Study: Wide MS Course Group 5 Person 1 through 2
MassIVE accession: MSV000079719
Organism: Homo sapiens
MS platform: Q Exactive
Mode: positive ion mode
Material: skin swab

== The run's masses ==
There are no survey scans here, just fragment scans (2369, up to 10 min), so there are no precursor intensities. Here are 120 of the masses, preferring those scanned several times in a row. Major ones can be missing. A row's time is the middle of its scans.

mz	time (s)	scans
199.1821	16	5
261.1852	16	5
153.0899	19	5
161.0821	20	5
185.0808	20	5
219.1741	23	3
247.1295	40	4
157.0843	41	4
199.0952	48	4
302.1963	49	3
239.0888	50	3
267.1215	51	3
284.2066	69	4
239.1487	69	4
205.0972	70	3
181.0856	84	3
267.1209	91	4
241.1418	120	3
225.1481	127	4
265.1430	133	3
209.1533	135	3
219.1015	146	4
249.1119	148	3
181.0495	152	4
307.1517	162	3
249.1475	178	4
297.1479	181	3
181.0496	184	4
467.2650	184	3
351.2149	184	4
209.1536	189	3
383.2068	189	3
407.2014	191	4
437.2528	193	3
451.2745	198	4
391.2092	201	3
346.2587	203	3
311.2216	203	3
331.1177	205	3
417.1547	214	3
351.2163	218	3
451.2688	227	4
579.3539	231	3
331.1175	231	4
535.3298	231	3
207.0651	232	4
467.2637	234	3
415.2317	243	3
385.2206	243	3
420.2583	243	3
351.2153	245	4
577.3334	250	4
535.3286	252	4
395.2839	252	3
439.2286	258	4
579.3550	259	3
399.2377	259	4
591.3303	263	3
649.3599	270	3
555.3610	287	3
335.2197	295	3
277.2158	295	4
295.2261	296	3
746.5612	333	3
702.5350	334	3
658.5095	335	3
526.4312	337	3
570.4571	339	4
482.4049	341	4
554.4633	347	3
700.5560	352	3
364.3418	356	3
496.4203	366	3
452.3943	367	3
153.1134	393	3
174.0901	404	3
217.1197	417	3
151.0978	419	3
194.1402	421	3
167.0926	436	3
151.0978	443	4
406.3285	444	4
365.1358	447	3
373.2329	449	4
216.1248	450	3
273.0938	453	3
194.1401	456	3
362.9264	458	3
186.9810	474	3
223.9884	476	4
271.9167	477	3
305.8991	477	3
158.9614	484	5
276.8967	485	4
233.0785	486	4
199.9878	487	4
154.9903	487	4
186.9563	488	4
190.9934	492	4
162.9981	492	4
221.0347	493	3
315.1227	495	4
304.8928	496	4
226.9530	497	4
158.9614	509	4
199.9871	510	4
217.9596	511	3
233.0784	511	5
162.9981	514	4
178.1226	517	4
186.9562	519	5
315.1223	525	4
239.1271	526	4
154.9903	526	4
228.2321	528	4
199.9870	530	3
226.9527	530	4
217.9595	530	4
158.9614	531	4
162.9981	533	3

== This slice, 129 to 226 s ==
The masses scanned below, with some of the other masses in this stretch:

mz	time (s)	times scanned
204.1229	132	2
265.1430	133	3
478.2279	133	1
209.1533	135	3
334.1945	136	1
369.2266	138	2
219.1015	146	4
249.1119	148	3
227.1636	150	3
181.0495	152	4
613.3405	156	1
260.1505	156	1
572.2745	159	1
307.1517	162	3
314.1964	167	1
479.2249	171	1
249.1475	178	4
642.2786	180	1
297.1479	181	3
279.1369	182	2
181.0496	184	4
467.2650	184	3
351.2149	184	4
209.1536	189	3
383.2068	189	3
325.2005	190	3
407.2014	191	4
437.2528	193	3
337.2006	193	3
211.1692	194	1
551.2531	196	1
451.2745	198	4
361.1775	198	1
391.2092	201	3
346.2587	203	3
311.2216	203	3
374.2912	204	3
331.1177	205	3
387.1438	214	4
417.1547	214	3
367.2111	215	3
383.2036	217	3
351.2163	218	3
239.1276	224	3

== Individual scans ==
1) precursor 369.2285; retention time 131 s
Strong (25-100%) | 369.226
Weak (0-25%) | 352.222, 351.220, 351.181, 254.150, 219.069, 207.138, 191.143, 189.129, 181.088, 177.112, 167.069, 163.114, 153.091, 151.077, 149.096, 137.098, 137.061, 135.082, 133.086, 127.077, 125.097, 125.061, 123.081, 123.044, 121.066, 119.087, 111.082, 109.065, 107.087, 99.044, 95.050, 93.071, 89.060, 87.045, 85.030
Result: Low-mass fragments fit 149.096 C10H13O+, 133.086 C6H13O3+, 109.065 C7H9O+, 95.050 C6H7O+, 89.060 C4H9O2+. Commonly read as 133.086 (polyethylene glycol unit), 89.060 (polyethylene glycol unit), though other structures fit. Formula: undetermined. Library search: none.

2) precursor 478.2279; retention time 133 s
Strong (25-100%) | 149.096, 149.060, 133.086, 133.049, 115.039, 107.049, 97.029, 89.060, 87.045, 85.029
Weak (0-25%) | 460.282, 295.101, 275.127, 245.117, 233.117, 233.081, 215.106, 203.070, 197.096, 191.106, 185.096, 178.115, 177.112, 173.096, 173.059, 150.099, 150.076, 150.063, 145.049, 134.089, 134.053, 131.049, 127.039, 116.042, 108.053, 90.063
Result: Assigned ions: 133.049 C5H9O4+, 115.039 C5H7O3+, 107.049 C7H7O+. Tentatively CC(CCc1ccc(O)cc1)OC1OC(COC2OCC(O)(CO)C2O)C(O)C(O)C1O or a related isomer (C21H32O11, [M+NH4]+). Estimated probability 0.63.

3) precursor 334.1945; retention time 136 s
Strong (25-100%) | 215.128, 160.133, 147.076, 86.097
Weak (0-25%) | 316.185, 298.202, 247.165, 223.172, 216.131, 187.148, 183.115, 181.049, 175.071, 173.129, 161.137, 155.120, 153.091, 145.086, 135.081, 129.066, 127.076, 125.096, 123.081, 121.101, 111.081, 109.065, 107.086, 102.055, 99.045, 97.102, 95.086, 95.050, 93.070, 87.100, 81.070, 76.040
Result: Low-mass fragments fit 160.133 C8H18NO2+, 129.066 C5H9N2O2+, 125.096 C8H13O+, 102.055 C4H8NO2+, 86.097 C5H12N+. Commonly read as 86.097 (leucine or isoleucine immonium), though other structures fit. Formula: undetermined. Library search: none.

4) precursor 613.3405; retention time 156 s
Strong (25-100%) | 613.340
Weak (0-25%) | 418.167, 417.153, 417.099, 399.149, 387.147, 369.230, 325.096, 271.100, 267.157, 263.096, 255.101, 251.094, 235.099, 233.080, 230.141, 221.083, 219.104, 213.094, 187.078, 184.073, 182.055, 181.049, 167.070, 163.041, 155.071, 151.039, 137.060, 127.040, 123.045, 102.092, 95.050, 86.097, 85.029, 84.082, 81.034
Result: Tentatively HO-PEG13-OH, OCCOCCOCCOCCOCCOCCOCCOCCOCCOCCOCCOCCOCCO (C26H54O14, [M+Na]+). This ion alone may not settle the call. Estimated probability 0.61.

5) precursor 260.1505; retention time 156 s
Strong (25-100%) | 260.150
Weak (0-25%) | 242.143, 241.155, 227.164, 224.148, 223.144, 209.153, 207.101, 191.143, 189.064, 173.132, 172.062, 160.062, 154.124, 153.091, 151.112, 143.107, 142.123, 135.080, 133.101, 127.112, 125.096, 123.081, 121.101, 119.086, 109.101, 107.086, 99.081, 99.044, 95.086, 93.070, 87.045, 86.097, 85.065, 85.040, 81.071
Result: Low-mass fragments fit 172.062 C8H6N5+, 151.112 C10H15O+, 143.107 C8H15O2+, 125.096 C8H13O+, 99.044 C5H7O2+. Formula: undetermined. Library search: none.

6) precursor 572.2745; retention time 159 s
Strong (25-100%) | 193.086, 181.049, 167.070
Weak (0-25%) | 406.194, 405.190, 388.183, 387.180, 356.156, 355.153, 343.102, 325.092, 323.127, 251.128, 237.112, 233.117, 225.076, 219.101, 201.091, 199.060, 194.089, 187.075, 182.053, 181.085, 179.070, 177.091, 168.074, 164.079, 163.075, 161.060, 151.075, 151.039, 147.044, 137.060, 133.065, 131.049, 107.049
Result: Tentative formulas, best first: C33H38N3O6+, score 0.14. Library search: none.

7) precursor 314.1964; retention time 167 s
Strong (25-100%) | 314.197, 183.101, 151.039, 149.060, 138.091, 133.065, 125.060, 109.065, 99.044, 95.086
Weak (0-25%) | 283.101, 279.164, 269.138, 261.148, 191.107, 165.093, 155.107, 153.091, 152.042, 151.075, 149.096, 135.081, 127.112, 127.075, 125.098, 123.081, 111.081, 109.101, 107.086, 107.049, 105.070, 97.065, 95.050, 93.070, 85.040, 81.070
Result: Mass differences fit C2H7N to 269.138. Fragment formulas: 183.101 C10H15O3+, 149.060 C9H9O2+, 99.044 C5H7O2+. Ion formula probably C16H28NO5+. Estimated probability 0.81.

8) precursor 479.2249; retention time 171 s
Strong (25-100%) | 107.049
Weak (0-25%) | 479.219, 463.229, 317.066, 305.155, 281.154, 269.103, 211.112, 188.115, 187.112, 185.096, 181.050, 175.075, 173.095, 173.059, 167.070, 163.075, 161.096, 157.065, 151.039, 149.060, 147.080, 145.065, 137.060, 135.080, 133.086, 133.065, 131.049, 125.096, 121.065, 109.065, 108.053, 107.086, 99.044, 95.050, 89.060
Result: Fragment formulas: 187.112 C13H15O+, 137.060 C8H9O2+, 133.065 C9H9O+, 107.049 C7H7O+. Tentatively OCC1OC(OC(CCc2ccc(O)cc2)CC(O)CCc2ccc(O)cc2)C(O)C(O)C1O or a related isomer (C25H34O9, [M+H]+). Estimated probability 0.52.
Ranked candidates for C25H34O9 [M+H]+:
  OCC1OC(OC(CCc2ccc(O)cc2)CC(O)CCc2ccc(O)cc2)C(O)C(O)C1O, p=19%
  other, p=81%

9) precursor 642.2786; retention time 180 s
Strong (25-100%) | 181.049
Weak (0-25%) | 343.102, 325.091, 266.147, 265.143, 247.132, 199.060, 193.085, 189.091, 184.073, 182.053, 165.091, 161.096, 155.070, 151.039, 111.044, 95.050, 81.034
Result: Fragments: 343.102 C15H19O9+, 325.091 C15H17O8+, 265.143 C15H21O4+, 199.060 C9H11O5+, 181.049 C9H9O4+, 151.039 C8H7O3+. Tentatively COc1cc(C(=O)OCC2OC(OC3CC4(C)COC(C)(C3)C4(O)C=CC(C)=CC(=O)O)C(O)C(O)C2O)cc(OC)c1O or a related isomer (C30H40O14, [M+NH4]+). Estimated probability 0.57.

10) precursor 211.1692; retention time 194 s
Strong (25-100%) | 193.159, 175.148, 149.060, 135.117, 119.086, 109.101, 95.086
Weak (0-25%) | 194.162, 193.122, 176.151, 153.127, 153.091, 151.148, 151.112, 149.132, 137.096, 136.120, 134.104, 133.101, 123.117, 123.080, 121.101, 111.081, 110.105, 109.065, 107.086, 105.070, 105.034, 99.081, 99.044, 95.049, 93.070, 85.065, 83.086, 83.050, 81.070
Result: Mass differences fit H2O to 193.159, 2 H2O to 175.148, C2H4O2 to 151.148. Fragments: 135.117 C10H15+, 109.101 C8H13+. C13H23O2+; most likely C13H22O2 as [M+H]+. No structure assigned. Estimated probability 0.82.

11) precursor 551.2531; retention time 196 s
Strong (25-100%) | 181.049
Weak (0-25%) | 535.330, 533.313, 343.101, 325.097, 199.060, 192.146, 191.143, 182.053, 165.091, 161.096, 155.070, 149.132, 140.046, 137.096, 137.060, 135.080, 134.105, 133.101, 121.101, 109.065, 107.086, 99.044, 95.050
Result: Low-mass fragments fit 137.096 C9H13O+, 133.101 C10H13+, 107.086 C8H11+. Formula: undetermined. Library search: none.

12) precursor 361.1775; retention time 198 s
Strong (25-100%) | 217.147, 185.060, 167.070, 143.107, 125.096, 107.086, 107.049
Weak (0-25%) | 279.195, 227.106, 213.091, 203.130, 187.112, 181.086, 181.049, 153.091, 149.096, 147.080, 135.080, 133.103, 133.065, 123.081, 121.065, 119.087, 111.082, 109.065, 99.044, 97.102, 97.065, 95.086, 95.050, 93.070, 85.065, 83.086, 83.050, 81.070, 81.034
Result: Tentative formulas, best first: C17H30O6P+, score 0.52; C22H26NaO3+, score 0.08. Top candidate: [M+H]+ of C17H29O6P. Under C17H30O6P+: assigned product ions: 185.060 C12H9O2+, 167.070 C9H11O3+, 143.107 C8H15O2+, 125.096 C8H13O+, 107.086 C8H11+, 107.049 C7H7O+. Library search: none.

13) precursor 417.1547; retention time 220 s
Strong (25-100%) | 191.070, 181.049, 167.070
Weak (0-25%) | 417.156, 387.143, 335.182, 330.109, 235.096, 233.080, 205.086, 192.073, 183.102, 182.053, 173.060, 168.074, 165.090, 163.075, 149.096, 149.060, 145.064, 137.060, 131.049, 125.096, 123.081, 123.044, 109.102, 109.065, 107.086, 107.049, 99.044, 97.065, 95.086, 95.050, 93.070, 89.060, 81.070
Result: Fragment formulas: 191.070 C11H11O3+, 181.049 C9H9O4+, 173.060 C11H9O2+, 167.070 C9H11O3+. Tentatively Ciwujiatone, COc1cc(C(=O)C2COC(c3cc(OC)c(O)c(OC)c3)C2CO)cc(OC)c1O (C22H26O9, [M+H-H2O]+). Estimated probability 0.55.
Ranked candidates for C22H26O9 [M+H-H2O]+:
  Ciwujiatone, COc1cc(C(=O)C2COC(c3cc(OC)c(O)c(OC)c3)C2CO)cc(OC)c1O, p=55%
  COc1cc(C2OCC3C2COC3(O)c2cc(OC)c(O)c(OC)c2)cc(OC)c1O (in silico), p=3%
  other, p=42%

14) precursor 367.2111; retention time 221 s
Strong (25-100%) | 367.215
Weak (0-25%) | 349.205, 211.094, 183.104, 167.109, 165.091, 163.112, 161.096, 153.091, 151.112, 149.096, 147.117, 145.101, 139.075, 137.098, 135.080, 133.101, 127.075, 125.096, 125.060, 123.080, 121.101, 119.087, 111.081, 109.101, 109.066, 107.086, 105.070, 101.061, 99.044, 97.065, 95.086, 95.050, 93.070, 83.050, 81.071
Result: Low-mass fragments fit 125.096 C8H13O+, 107.086 C8H11+, 99.044 C5H7O2+, 95.086 C7H11+, 93.070 C7H9+. Tentative formulas, best first: C20H31O6+, score 0.44. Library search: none. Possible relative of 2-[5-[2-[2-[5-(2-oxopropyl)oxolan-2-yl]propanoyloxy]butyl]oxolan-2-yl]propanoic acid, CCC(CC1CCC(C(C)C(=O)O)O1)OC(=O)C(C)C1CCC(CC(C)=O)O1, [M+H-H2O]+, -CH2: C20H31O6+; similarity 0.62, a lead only.

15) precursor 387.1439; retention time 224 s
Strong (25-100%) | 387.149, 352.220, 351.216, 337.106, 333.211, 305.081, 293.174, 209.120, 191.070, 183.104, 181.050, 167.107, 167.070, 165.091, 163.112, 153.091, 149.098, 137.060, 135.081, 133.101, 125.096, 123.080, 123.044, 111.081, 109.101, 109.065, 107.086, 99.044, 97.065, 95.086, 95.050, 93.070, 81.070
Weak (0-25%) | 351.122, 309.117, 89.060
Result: Mass differences fit 2 H2O to 351.122. Low-mass fragments fit 125.096 C8H13O+, 123.044 C7H7O2+, 107.086 C8H11+, 99.044 C5H7O2+, 95.086 C7H11+. Formula: undetermined. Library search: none.

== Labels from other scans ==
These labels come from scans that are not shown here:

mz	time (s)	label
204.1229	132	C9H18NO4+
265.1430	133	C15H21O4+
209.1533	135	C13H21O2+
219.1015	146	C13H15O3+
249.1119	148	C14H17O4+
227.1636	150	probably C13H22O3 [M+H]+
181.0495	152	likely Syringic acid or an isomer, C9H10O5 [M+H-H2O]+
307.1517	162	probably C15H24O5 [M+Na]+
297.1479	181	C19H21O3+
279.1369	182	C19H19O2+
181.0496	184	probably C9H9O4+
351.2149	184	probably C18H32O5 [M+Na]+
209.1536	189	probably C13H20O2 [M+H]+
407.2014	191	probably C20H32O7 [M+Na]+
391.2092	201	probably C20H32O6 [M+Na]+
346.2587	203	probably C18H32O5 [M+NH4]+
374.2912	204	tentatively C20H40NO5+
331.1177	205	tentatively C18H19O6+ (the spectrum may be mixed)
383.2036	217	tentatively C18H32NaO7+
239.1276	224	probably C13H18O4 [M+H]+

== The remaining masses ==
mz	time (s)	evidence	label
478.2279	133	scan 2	tentatively CC(CCc1ccc(O)cc1)OC1OC(COC2OCC(O)(CO)C2O)C(O)C(O)C1O or an isomer, C21H32O11 [M+NH4]+
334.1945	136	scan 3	unassigned
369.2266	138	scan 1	unassigned
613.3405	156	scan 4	tentatively HO-PEG13-OH, C26H54O14 [M+Na]+, usually a lab contaminant
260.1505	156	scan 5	unassigned
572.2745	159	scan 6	unassigned
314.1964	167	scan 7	tentatively C16H28NO5+
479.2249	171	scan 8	tentatively OCC1OC(OC(CCc2ccc(O)cc2)CC(O)CCc2ccc(O)cc2)C(O)C(O)C1O or an isomer, C25H34O9 [M+H]+
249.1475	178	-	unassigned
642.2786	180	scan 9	tentatively COc1cc(C(=O)OCC2OC(OC3CC4(C)COC(C)(C3)C4(O)C=CC(C)=CC(=O)O)C(O)C(O)C2O)cc(OC)c1O or an isomer, C30H40O14 [M+NH4]+
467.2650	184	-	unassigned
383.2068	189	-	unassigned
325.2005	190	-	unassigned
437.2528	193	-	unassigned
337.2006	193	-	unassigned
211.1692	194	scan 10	probably C13H22O2 [M+H]+
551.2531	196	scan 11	unassigned
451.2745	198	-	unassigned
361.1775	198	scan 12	unassigned
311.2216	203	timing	probably [M+H-H2O]+ of the molecule that gives 346.2587 (C18H32O5)
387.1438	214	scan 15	unassigned
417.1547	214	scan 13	tentatively Ciwujiatone, C22H26O9 [M+H-H2O]+
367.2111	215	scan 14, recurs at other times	unassigned (perhaps background, or a peak's tail)
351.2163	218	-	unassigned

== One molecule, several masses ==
- At 203 s, 2 masses probably come from one molecule, C18H32O5: 346.2587 [M+NH4]+ and 311.2216 [M+H-H2O]+.